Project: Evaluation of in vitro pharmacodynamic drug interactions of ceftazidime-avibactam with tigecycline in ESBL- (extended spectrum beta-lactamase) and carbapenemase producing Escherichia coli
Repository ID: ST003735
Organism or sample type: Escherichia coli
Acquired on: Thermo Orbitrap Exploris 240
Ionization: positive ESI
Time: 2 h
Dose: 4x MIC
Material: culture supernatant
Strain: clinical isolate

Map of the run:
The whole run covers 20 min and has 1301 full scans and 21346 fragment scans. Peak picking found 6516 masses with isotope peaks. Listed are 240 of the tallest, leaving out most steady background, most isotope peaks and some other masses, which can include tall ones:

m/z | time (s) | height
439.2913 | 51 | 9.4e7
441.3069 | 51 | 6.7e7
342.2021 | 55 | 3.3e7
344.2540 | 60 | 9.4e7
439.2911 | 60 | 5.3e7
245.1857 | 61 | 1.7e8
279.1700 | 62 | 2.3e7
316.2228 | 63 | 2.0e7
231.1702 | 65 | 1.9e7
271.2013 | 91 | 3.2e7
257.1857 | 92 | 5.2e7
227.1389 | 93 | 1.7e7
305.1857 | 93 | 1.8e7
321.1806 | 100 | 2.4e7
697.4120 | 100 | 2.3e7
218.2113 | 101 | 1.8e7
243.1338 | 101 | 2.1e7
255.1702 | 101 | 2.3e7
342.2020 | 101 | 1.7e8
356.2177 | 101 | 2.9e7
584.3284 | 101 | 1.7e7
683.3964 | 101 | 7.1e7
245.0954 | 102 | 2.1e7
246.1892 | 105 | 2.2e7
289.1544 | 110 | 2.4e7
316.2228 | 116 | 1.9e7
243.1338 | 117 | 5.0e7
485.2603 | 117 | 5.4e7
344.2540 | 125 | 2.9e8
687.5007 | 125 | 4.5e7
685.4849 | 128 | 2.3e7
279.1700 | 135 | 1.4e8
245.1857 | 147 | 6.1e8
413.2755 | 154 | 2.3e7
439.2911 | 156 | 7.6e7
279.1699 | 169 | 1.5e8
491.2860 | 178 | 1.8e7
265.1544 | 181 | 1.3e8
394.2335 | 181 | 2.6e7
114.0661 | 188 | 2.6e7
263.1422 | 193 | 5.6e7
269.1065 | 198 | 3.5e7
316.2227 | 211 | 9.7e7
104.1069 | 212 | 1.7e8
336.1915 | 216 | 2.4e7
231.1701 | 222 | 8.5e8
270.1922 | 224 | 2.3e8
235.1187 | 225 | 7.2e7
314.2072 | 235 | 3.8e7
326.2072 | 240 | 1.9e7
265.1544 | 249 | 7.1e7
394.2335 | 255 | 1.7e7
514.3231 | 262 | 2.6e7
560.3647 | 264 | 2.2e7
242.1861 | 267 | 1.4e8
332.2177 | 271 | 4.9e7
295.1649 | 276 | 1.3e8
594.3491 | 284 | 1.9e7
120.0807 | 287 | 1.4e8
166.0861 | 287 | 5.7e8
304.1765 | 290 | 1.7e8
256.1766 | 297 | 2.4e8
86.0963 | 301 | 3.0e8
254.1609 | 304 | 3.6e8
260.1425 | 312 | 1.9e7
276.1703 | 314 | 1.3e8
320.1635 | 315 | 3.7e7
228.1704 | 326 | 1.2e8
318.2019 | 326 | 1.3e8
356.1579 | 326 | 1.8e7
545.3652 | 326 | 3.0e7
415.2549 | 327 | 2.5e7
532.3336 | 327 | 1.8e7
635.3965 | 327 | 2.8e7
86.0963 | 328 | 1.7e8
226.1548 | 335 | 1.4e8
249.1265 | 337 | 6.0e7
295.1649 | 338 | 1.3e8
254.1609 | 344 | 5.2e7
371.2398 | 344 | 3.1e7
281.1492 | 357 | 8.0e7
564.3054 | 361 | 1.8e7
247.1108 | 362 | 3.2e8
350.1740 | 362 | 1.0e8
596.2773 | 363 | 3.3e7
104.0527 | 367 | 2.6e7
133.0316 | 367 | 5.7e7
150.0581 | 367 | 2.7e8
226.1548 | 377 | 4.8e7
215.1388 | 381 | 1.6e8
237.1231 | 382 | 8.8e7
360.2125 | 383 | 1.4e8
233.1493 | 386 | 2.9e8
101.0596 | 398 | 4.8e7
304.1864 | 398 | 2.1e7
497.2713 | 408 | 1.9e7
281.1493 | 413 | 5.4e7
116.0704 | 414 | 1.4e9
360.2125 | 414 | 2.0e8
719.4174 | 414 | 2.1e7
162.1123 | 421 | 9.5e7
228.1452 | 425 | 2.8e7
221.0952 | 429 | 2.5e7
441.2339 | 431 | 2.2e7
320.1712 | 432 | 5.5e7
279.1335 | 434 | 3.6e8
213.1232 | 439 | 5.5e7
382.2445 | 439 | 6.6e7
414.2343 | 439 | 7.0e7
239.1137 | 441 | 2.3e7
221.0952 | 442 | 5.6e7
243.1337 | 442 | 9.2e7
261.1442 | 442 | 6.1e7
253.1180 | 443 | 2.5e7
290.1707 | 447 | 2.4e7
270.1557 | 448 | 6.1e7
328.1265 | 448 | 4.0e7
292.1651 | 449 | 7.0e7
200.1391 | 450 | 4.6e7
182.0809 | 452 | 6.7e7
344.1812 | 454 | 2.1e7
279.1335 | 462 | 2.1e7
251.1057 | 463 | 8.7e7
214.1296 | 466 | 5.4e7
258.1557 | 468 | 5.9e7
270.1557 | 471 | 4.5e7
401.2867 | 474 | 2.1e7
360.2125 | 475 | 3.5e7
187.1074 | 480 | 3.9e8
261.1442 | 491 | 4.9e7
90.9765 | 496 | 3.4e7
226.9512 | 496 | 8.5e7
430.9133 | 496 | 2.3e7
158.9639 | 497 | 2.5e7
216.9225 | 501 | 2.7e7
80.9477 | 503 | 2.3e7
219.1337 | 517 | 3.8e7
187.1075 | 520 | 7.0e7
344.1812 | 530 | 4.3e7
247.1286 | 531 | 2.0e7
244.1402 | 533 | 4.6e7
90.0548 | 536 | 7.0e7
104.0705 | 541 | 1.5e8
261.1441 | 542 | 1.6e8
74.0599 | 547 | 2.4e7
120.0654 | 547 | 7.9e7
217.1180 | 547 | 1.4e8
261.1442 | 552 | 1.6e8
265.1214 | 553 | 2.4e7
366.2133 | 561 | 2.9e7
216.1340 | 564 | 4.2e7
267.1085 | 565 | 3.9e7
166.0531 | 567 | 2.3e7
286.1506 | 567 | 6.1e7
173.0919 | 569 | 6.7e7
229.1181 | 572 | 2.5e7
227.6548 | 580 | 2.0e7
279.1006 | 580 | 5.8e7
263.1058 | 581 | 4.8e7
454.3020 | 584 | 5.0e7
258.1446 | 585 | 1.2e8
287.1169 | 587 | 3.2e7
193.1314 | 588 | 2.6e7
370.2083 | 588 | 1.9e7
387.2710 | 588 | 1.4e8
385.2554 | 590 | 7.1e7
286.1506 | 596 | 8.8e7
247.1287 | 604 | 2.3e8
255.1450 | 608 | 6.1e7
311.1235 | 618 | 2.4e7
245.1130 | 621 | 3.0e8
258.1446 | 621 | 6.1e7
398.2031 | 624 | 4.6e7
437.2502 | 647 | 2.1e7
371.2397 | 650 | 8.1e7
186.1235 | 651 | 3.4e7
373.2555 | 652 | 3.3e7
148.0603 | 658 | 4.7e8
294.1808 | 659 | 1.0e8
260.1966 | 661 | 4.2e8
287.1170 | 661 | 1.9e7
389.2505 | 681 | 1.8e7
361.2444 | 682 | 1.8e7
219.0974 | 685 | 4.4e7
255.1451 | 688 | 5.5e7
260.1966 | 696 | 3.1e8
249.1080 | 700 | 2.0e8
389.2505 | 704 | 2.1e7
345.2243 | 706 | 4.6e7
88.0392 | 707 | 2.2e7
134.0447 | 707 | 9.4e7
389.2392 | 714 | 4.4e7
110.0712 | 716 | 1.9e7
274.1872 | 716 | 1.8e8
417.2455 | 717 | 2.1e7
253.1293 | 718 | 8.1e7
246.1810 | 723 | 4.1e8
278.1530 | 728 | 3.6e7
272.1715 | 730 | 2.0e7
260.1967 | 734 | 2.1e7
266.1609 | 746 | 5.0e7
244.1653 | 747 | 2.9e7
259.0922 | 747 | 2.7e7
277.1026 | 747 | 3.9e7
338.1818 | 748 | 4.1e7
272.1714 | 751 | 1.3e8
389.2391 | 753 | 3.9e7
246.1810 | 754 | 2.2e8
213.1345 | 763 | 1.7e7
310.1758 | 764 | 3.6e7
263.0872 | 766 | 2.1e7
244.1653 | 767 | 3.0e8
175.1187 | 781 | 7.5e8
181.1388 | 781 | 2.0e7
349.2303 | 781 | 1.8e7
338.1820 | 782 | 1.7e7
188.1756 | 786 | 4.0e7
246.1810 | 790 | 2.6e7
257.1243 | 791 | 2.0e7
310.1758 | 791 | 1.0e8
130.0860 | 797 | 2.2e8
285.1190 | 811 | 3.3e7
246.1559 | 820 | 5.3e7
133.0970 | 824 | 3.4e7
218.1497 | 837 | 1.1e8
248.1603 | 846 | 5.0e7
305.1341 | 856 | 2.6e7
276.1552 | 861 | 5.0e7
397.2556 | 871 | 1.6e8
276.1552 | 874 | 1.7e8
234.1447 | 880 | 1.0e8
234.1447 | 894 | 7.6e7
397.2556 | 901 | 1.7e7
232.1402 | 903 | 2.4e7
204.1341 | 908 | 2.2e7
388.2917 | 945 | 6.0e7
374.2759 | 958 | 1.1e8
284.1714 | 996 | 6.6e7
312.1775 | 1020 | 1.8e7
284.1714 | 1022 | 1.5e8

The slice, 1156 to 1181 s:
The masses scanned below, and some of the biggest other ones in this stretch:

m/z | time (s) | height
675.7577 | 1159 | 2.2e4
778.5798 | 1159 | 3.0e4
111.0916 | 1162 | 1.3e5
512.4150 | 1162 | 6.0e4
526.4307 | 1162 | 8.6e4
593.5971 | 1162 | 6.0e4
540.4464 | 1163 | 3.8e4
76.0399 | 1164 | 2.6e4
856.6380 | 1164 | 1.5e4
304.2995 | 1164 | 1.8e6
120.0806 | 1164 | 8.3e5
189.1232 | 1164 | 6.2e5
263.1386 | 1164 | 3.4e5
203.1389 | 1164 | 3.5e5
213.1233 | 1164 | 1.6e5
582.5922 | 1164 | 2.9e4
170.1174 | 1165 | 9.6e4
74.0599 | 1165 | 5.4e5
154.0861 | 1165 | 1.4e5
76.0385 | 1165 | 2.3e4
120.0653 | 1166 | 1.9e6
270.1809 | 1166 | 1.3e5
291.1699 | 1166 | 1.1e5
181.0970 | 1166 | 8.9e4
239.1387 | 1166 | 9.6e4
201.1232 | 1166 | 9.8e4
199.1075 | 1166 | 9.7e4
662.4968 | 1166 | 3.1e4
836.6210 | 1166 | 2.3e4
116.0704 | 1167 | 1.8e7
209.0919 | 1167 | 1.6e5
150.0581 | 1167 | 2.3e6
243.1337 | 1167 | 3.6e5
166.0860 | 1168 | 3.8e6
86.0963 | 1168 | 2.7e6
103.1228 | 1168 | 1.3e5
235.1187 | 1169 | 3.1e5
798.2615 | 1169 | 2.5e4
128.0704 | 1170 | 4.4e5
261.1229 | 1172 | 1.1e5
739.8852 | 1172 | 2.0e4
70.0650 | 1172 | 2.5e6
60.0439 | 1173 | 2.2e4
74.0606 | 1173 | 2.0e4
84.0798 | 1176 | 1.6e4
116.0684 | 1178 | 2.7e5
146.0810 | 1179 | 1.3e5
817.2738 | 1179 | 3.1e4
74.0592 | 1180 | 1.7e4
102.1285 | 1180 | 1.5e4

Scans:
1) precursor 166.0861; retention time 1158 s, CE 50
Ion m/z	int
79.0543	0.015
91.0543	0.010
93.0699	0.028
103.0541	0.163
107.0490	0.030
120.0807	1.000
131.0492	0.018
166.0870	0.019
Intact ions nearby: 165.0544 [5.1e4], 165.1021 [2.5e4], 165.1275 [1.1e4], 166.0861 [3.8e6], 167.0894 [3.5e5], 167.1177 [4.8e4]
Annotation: Level 2: Phenylalanine | C9H11NO2 | [M+H]+ | NC(Cc1ccccc1)C(=O)O. Compound class: Organic acids and derivatives > Carboxylic acids and derivatives.
Peak assignments:
  79.0543: C6H7+
  91.0543: C7H7+
  93.0699: C7H9+
  103.0541: C8H7+
  107.0490: C7H7O+
  120.0807: C8H10N+
  131.0492: C9H7O+
  166.0870: C9H12NO2+ precursor

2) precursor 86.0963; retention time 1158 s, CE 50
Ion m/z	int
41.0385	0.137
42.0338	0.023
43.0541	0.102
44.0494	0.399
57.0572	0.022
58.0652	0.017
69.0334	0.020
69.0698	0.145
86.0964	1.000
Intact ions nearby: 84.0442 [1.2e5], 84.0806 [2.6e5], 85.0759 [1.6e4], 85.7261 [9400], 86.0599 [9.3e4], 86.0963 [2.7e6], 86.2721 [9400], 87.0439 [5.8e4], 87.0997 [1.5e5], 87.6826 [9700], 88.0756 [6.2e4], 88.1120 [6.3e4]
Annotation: The ion is C5H12N+. May be an in-source fragment.
Peak assignments:
  41.0385: C3H5+
  42.0338: C2H4N+
  43.0541: C3H7+
  44.0494: C2H6N+
  58.0652: C3H8N+
  69.0698: C5H9+
  86.0964: C5H12N+ precursor

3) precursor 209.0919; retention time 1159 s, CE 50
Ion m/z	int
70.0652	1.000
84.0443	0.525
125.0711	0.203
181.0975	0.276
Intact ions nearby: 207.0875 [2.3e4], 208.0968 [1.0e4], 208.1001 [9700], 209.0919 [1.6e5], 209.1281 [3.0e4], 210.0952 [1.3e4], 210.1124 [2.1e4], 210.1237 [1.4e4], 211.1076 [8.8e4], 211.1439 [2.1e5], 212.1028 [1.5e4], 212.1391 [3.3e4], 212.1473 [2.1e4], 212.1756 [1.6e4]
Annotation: The ion is C10H13N2O3+. Likely class: Carboxylic acids and derivatives.
Chance of each structure:
  1,7-diazatricyclo[7.3.0.03,7]dodecane-2,6,8-trione, O=C1C2CCC(=O)N2C(=O)C2CCCN12 as [M+H]+: 0.21
  Cyclo(Pro-Glu), O=C(O)CCC1NC(=O)C2CCCN2C1=O as [M+H-H2O]+: 0.10
  PyroGlu-Pro, O=C1CCC(C(=O)N2CCCC2C(=O)O)N1 as [M+H-H2O]+: 0.06
  something else: 0.63
Peak assignments:
  70.0652: C4H8N+
  84.0443: C4H6NO+
  125.0711: C6H9N2O+
  181.0975: C9H13N2O2+

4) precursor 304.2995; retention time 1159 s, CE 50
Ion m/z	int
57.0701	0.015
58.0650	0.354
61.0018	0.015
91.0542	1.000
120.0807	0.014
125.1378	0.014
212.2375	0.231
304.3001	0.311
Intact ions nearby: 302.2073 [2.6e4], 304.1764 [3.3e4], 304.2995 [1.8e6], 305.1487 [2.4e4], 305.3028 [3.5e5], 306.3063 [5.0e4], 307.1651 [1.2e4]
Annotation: The ion is C21H38N+. Likely class: Benzene and substituted derivatives.
Peak assignments:
  58.0650: C3H8N+
  91.0542: C7H7+
  212.2375: C14H30N+
  304.3001: C21H38N+ precursor

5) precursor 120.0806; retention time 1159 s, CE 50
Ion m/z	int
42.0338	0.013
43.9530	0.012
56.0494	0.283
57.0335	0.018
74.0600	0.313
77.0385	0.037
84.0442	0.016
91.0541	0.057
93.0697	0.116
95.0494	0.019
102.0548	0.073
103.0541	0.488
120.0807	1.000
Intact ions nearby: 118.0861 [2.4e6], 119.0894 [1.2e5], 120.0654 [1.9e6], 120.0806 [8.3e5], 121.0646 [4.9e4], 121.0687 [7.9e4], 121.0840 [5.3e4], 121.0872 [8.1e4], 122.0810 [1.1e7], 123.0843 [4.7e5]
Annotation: The ion is C8H10N+. May be an in-source fragment.
Peak assignments:
  56.0494: C3H6N+
  77.0385: C6H5+
  91.0541: C7H7+
  93.0697: C7H9+
  103.0541: C8H7+
  120.0807: C8H10N+ precursor

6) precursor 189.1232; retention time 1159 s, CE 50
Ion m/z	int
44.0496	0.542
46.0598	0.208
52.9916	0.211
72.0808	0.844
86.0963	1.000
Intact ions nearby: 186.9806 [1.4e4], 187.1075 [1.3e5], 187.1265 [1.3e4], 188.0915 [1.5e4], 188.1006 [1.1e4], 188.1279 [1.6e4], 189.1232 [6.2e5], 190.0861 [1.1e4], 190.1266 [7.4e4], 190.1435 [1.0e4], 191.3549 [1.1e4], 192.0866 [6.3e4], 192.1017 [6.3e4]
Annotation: Likely formula C8H16N2O3 ([M+H]+, ion C8H17N2O3+). Likely class: Carboxylic acids and derivatives.
Peak assignments:
  44.0496: C2H6N+
  72.0808: C4H10N+
  86.0963: C5H12N+

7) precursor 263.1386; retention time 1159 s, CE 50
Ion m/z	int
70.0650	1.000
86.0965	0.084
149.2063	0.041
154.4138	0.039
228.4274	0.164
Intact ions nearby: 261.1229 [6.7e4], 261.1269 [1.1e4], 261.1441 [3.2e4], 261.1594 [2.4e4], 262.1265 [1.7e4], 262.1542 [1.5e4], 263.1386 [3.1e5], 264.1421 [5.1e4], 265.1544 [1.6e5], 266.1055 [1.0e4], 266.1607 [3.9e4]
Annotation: Likely formula C14H18N2O3 ([M+H]+, ion C14H19N2O3+).
Peak assignments:
  70.0650: C4H8N+
  86.0965: C5H12N+

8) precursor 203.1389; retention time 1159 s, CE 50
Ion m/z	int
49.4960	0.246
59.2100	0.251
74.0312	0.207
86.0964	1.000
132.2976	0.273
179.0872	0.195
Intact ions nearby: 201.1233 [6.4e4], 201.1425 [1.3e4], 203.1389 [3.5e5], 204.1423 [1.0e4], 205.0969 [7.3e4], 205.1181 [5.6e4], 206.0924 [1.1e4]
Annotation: The ion is C9H19N2O3+. Some main peaks are unassigned, so the spectrum may be mixed.

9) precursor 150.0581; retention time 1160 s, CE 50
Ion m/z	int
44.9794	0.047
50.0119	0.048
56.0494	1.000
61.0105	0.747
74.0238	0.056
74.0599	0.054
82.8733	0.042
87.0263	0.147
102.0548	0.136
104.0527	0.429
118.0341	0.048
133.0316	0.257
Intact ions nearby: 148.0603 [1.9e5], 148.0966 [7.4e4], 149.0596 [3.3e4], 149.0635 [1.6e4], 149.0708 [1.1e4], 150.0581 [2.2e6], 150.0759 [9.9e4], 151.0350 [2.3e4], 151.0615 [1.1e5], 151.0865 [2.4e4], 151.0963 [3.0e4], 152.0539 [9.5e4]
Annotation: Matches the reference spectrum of Methionine. Formula C5H11NO2S, ion [M+H]+, structure CSCCC(N)C(=O)O. Isomers are not excluded. Class: Organic acids and derivatives > Carboxylic acids and derivatives.
Peak assignments:
  56.0494: C3H6N+
  61.0105: C2H5S+
  74.0238: C2H4NO2+
  74.0599: C3H8NO+
  87.0263: C4H7S+
  102.0548: C4H8NO2+
  104.0527: C4H10NS+
  133.0316: C5H9O2S+

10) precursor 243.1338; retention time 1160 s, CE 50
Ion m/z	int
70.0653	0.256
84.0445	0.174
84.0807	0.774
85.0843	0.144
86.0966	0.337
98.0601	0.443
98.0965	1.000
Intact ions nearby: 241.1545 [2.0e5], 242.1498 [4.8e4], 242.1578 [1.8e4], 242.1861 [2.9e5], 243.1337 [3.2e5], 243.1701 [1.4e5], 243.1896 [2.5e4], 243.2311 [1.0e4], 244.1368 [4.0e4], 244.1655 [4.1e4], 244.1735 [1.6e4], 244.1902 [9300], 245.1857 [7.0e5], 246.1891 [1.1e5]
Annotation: The ion is C11H19N2O4+.
Peak assignments:
  70.0653: C4H8N+
  84.0445: C4H6NO+
  84.0807: C5H10N+
  86.0966: C5H12N+
  98.0601: C5H8NO+
  98.0965: C6H12N+

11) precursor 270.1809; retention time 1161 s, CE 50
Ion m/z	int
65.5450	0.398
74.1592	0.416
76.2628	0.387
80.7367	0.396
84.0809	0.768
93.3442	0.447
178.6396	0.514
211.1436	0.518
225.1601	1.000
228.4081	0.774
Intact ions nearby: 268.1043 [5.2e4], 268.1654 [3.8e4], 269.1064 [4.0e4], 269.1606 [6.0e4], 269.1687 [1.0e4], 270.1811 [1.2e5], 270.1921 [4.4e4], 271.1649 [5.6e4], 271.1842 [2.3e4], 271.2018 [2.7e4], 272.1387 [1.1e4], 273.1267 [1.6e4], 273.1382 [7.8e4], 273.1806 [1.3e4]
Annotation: The ion is C13H24N3O3+. A better scan would help confirm this. Some main peaks are unassigned, so the spectrum may be mixed.

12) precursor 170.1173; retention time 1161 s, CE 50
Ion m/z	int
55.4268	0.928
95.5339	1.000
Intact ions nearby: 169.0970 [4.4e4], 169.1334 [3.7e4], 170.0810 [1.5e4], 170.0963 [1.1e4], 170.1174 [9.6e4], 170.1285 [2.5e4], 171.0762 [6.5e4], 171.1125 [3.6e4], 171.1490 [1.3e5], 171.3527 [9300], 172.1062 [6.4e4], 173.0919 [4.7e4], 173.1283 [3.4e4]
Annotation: The ion is C9H16NO2+. A better scan would help confirm this. Some main peaks are unassigned, so the spectrum may be mixed.

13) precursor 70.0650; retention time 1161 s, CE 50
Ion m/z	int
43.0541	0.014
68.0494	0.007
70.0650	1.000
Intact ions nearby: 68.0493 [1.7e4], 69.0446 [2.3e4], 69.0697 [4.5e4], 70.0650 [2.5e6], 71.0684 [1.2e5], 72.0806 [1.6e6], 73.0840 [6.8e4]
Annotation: The ion is C4H8N+.
Peak assignments:
  43.0541: C3H7+
  70.0650: C4H8N+ precursor

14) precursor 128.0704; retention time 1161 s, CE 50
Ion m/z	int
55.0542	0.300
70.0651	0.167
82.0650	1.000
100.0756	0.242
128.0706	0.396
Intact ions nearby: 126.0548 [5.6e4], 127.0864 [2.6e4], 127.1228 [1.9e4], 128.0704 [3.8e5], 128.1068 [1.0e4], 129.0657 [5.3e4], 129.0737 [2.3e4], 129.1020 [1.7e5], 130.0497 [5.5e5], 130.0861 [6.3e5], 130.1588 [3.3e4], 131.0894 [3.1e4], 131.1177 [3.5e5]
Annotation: The ion is C6H10NO2+.
Chance of each structure:
  O=C(O)C1=NCCCC1 as [M+H]+: 0.31
  Isoguvacine, O=C(O)C1=CCNCC1 as [M+H]+: 0.07
  O=C(O)C1CCC(O)CN1 as [M+H-H2O]+: 0.04
  4-Methylene-proline, C=C1CNC(C(=O)O)C1 as [M+H]+: 0.04
  something else: 0.54
Peak assignments:
  55.0542: C4H7+
  70.0651: C4H8N+
  82.0650: C5H8N+
  100.0756: C5H10NO+
  128.0706: C6H10NO2+ precursor

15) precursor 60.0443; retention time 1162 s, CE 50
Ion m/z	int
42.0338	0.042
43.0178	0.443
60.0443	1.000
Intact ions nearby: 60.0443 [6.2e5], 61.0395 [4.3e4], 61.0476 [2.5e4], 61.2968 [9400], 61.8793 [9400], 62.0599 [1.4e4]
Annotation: The ion is C2H6NO+. Likely class: Carboximidic acids and derivatives.
Peak assignments:
  42.0338: C2H4N+
  43.0178: C2H3O+
  60.0443: C2H6NO+ precursor

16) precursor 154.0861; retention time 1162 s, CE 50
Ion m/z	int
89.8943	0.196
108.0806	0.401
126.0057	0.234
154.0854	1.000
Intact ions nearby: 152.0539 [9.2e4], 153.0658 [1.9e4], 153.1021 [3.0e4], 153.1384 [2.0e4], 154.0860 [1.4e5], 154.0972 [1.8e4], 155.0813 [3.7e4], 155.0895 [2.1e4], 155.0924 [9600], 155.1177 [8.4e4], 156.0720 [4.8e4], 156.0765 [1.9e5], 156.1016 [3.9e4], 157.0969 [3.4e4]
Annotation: The ion is C8H12NO2+.

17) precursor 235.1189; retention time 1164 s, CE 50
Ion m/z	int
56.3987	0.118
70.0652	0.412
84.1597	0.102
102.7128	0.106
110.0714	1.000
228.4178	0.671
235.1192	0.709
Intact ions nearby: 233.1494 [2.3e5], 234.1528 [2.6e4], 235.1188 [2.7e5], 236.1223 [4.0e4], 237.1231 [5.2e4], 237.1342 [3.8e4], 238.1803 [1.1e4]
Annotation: Likely Cyclo(his-pro), O=C1C(Cc2cnc[nH]2)N=C(O)C2CCCN12 (C11H14N4O2, [M+H]+). Likely class: Carboxylic acids and derivatives.
Chance of each structure:
  Cyclo(his-pro), O=C1C(Cc2cnc[nH]2)N=C(O)C2CCCN12 as [M+H]+: 0.88
  Pro-His, O=C(O)C(Cc1cnc[nH]1)NC(=O)C1CCCN1 as [M+H-H2O]+: 0.05
  something else: 0.07
Peak assignments:
  70.0652: C4H8N+ pyrrolinium (proline/pyrrolidine immonium)
  110.0714: C5H8N3+ histidine immonium
  235.1192: C11H15N4O2+ precursor

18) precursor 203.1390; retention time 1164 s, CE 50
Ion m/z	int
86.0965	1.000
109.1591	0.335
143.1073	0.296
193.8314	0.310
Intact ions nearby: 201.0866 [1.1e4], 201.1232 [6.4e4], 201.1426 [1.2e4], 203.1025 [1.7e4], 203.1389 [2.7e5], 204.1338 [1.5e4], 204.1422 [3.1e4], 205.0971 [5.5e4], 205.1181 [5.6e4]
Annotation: Best ion formula, uncertain: C9H19N2O3+. Likely class: Carboxylic acids and derivatives.
Chance of each structure for C9H18N2O3 [M+H]+:
  Leu-ala, CC(C)CC(N)C(=O)NC(C)C(=O)O: 0.29
  something else: 0.71
Peak assignments:
  86.0965: C5H12N+
  143.1073: C8H15O2+

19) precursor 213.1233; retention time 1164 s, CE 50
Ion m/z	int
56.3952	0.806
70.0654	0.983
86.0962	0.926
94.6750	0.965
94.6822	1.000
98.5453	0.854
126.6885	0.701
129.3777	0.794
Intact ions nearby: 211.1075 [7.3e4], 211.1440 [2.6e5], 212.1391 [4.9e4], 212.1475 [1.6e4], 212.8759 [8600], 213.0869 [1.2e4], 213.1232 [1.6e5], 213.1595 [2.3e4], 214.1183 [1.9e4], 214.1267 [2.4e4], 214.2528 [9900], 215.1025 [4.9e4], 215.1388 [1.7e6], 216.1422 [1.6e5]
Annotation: The ion is C10H17N2O3+. A better scan would help confirm this. Some main peaks are unassigned, so the spectrum may be mixed.

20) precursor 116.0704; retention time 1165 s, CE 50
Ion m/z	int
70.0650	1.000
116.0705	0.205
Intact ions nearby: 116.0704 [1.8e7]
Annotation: Likely Proline, O=C(O)C1CCCN1 (C5H9NO2, [M+H]+). Likely class: Carboxylic acids and derivatives. A better scan would help confirm this.
Chance of each structure for C5H9NO2 [M+H]+:
  Proline, O=C(O)C1CCCN1: 0.84
  something else: 0.16
Peak assignments:
  70.0650: C4H8N+ pyrrolinium (proline/pyrrolidine immonium)
  116.0705: C5H10NO2+ precursor

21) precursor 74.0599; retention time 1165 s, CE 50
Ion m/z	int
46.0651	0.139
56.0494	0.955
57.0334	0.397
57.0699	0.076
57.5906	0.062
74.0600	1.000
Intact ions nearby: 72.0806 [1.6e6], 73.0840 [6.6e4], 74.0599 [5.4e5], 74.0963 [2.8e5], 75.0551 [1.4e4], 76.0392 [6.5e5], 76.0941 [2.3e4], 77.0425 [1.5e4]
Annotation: Likely formula C3H7NO ([M+H]+, ion C3H8NO+).
Chance of each structure for C3H7NO [M+H]+:
  Aminoacetone, CC(=O)CN: 0.39
  Propanamide, CCC(N)=O: 0.09
  2-aminoprop-2-en-1-ol, C=C(N)CO: 0.03
  something else: 0.49
Peak assignments:
  46.0651: C2H8N+
  56.0494: C3H6N+
  57.0334: C3H5O+
  74.0600: C3H8NO+ precursor

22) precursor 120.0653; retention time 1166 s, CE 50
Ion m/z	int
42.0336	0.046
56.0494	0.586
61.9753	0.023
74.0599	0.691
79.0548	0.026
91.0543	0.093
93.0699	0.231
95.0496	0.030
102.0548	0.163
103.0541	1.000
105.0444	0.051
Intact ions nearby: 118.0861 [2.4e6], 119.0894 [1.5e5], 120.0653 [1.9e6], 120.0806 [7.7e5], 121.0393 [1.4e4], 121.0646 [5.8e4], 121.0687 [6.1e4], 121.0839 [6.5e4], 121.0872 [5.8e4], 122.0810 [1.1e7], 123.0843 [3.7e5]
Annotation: The ion is C4H10NO3+. Likely class: Carboxylic acids and derivatives.
Peak assignments:
  42.0336: C2H4N+
  56.0494: C3H6N+
  74.0599: C3H8NO+
  102.0548: C4H8NO2+

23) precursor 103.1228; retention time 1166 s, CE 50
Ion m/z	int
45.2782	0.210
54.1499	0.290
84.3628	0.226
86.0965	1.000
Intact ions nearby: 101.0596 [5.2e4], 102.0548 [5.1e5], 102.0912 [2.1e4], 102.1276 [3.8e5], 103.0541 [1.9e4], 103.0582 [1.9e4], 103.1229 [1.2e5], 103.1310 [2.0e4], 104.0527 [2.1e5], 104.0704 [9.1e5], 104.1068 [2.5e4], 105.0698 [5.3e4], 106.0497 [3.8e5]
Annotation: Likely formula C5H14N2 ([M+H]+, ion C5H15N2+). Likely class: Organonitrogen compounds. A better scan would help confirm this.
Chance of each structure for C5H14N2 [M+H]+:
  Cadaverine, NCCCCCN: 0.31
  Dimethylaminopropylamine, CN(C)CCCN: 0.05
  1-N',2-dimethylpropane-1,1-diamine, CNC(N)C(C)C: 0.05
  something else: 0.59
Peak assignments:
  86.0965: C5H12N+

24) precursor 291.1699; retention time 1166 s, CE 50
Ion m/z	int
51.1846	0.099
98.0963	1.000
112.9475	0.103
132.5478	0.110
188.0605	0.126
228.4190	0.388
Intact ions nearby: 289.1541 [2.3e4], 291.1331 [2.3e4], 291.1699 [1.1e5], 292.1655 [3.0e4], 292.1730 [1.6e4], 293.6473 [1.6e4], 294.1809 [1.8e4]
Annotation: Likely formula C16H22N2O3 ([M+H]+, ion C16H23N2O3+).
Chance of each structure for C16H22N2O3 [M+H]+:
  ethyl piperidinoacetylaminobenzoate, CCOC(=O)c1ccc(NC(=O)CN2CCCCC2)cc1: 0.48
  something else: 0.52
Peak assignments:
  98.0963: C6H12N+

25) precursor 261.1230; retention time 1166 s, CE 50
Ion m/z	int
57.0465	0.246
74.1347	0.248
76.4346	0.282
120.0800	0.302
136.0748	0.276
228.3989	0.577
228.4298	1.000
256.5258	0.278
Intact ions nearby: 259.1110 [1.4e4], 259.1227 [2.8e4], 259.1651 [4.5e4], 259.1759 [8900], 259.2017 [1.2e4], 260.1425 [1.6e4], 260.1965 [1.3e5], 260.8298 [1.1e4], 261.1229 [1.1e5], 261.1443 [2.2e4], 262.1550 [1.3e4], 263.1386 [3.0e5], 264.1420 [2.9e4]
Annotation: The ion is C14H17N2O3+. A better scan would help confirm this. Some main peaks are unassigned, so the spectrum may be mixed.

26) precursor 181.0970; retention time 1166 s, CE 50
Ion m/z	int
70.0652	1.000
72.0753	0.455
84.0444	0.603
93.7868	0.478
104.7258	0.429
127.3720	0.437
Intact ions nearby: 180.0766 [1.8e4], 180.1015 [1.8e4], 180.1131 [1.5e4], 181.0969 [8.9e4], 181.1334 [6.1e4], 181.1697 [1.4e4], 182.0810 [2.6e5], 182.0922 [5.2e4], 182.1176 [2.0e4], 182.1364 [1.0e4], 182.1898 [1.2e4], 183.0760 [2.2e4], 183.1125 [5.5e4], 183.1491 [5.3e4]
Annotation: The ion is C9H13N2O2+. Some main peaks are unassigned, so the spectrum may be mixed.

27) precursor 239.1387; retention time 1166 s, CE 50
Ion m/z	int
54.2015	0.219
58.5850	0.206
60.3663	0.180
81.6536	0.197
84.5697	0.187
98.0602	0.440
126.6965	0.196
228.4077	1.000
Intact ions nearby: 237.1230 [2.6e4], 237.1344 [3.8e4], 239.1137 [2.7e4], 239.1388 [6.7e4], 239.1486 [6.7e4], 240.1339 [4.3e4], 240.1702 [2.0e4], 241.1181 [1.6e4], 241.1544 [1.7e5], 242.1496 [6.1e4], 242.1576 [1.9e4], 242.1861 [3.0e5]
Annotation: The ion is C12H19N2O3+. A better scan would help confirm this. Some main peaks are unassigned, so the spectrum may be mixed. The spectrum may be mixed.

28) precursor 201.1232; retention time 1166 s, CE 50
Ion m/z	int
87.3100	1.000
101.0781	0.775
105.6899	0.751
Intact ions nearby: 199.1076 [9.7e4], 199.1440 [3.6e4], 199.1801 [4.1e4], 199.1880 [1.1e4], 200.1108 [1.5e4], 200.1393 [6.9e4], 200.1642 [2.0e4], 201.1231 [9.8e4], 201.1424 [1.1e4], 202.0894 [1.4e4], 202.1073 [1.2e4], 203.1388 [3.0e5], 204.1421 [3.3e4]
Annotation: Best ion formula, uncertain: C9H17N2O3+. A better scan would help confirm this. Some main peaks are unassigned, so the spectrum may be mixed.

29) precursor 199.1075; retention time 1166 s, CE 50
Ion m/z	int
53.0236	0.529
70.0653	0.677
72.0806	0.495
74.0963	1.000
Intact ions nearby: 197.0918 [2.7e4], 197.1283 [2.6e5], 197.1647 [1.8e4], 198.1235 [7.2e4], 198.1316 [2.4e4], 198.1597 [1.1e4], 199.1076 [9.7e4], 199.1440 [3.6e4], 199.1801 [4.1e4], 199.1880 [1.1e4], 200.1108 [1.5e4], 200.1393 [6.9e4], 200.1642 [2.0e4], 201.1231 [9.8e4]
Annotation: Likely formula C9H14N2O3 ([M+H]+, ion C9H15N2O3+). Likely class: Carboxylic acids and derivatives.
Peak assignments:
  70.0653: C4H8N+
  72.0806: C4H10N+
  74.0963: C4H12N+

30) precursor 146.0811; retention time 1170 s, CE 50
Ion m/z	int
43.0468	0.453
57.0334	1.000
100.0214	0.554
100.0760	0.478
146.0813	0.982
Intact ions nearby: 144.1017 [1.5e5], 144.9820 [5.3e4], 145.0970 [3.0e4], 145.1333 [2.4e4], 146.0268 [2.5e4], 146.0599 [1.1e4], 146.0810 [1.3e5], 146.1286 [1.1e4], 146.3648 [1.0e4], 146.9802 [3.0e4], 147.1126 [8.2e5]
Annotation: The ion is C6H12NO3+.
Peak assignments:
  57.0334: C3H5O+
  100.0760: C5H10NO+
  146.0813: C6H12NO3+ precursor

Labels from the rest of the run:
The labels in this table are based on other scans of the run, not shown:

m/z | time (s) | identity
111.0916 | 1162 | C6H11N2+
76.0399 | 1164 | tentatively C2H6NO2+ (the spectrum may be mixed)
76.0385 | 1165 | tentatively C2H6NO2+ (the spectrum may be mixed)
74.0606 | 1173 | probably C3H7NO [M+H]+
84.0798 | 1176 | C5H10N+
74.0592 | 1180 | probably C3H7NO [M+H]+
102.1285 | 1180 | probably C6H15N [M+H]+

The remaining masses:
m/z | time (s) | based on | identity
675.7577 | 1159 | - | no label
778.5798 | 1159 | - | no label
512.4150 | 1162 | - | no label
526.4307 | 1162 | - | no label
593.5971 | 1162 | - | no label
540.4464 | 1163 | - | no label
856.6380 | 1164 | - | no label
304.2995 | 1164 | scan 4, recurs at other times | C21H38N+ (perhaps background, or a peak's tail)
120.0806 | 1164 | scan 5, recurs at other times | C8H10N+ (perhaps background, or a peak's tail)
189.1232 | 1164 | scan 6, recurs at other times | probably C8H16N2O3 [M+H]+ (perhaps background, or a peak's tail)
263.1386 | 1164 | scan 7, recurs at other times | probably C14H18N2O3 [M+H]+ (perhaps background, or a peak's tail)
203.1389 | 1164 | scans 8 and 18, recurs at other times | probably C9H19N2O3+ (the spectrum may be mixed) (perhaps background, or a peak's tail)
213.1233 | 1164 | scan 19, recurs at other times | probably C10H17N2O3+ (the spectrum may be mixed) (perhaps background, or a peak's tail)
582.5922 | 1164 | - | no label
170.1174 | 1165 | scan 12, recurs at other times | probably C9H16NO2+ (the spectrum may be mixed) (perhaps background, or a peak's tail)
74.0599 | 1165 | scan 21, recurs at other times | probably C3H7NO [M+H]+ (perhaps background, or a peak's tail)
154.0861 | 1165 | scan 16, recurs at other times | probably C8H12NO2+ (perhaps background, or a peak's tail)
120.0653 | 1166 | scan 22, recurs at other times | C4H10NO3+ (perhaps background, or a peak's tail)
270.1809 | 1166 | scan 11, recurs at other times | probably C13H24N3O3+ (the spectrum may be mixed) (perhaps background, or a peak's tail)
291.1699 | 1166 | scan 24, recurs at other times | probably C16H22N2O3 [M+H]+ (perhaps background, or a peak's tail)
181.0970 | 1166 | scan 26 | probably C9H13N2O2+ (the spectrum may be mixed)
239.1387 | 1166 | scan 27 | probably C12H19N2O3+ (the spectrum may be mixed)
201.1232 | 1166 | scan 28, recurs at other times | tentatively C9H17N2O3+ (the spectrum may be mixed) (perhaps background, or a peak's tail)
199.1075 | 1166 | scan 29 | probably C9H14N2O3 [M+H]+
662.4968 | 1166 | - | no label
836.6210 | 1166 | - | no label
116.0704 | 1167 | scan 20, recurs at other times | likely Proline, C5H9NO2 [M+H]+ (perhaps background, or a peak's tail)
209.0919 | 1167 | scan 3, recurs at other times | C10H13N2O3+ (perhaps background, or a peak's tail)
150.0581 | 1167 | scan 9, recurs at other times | putatively Methionine, C5H11NO2S [M+H]+ (perhaps background, or a peak's tail)
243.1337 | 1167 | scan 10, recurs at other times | C11H19N2O4+ (perhaps background, or a peak's tail)
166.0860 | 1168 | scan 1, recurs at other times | putatively Phenylalanine, C9H11NO2 [M+H]+ (perhaps background, or a peak's tail)
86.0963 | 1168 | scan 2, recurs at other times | C5H12N+ (perhaps background, or a peak's tail)
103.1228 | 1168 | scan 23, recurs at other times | probably C5H14N2 [M+H]+ (perhaps background, or a peak's tail)
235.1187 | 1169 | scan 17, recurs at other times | likely Cyclo(his-pro), C11H14N4O2 [M+H]+ (perhaps background, or a peak's tail)
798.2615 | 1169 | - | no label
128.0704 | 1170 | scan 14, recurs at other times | C6H10NO2+ (perhaps background, or a peak's tail)
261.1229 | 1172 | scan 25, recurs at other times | probably C14H17N2O3+ (the spectrum may be mixed) (perhaps background, or a peak's tail)
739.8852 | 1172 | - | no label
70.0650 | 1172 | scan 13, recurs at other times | C4H8N+ (perhaps background, or a peak's tail)
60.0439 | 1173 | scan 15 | C2H6NO+
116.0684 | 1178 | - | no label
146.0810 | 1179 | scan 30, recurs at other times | C6H12NO3+ (perhaps background, or a peak's tail)
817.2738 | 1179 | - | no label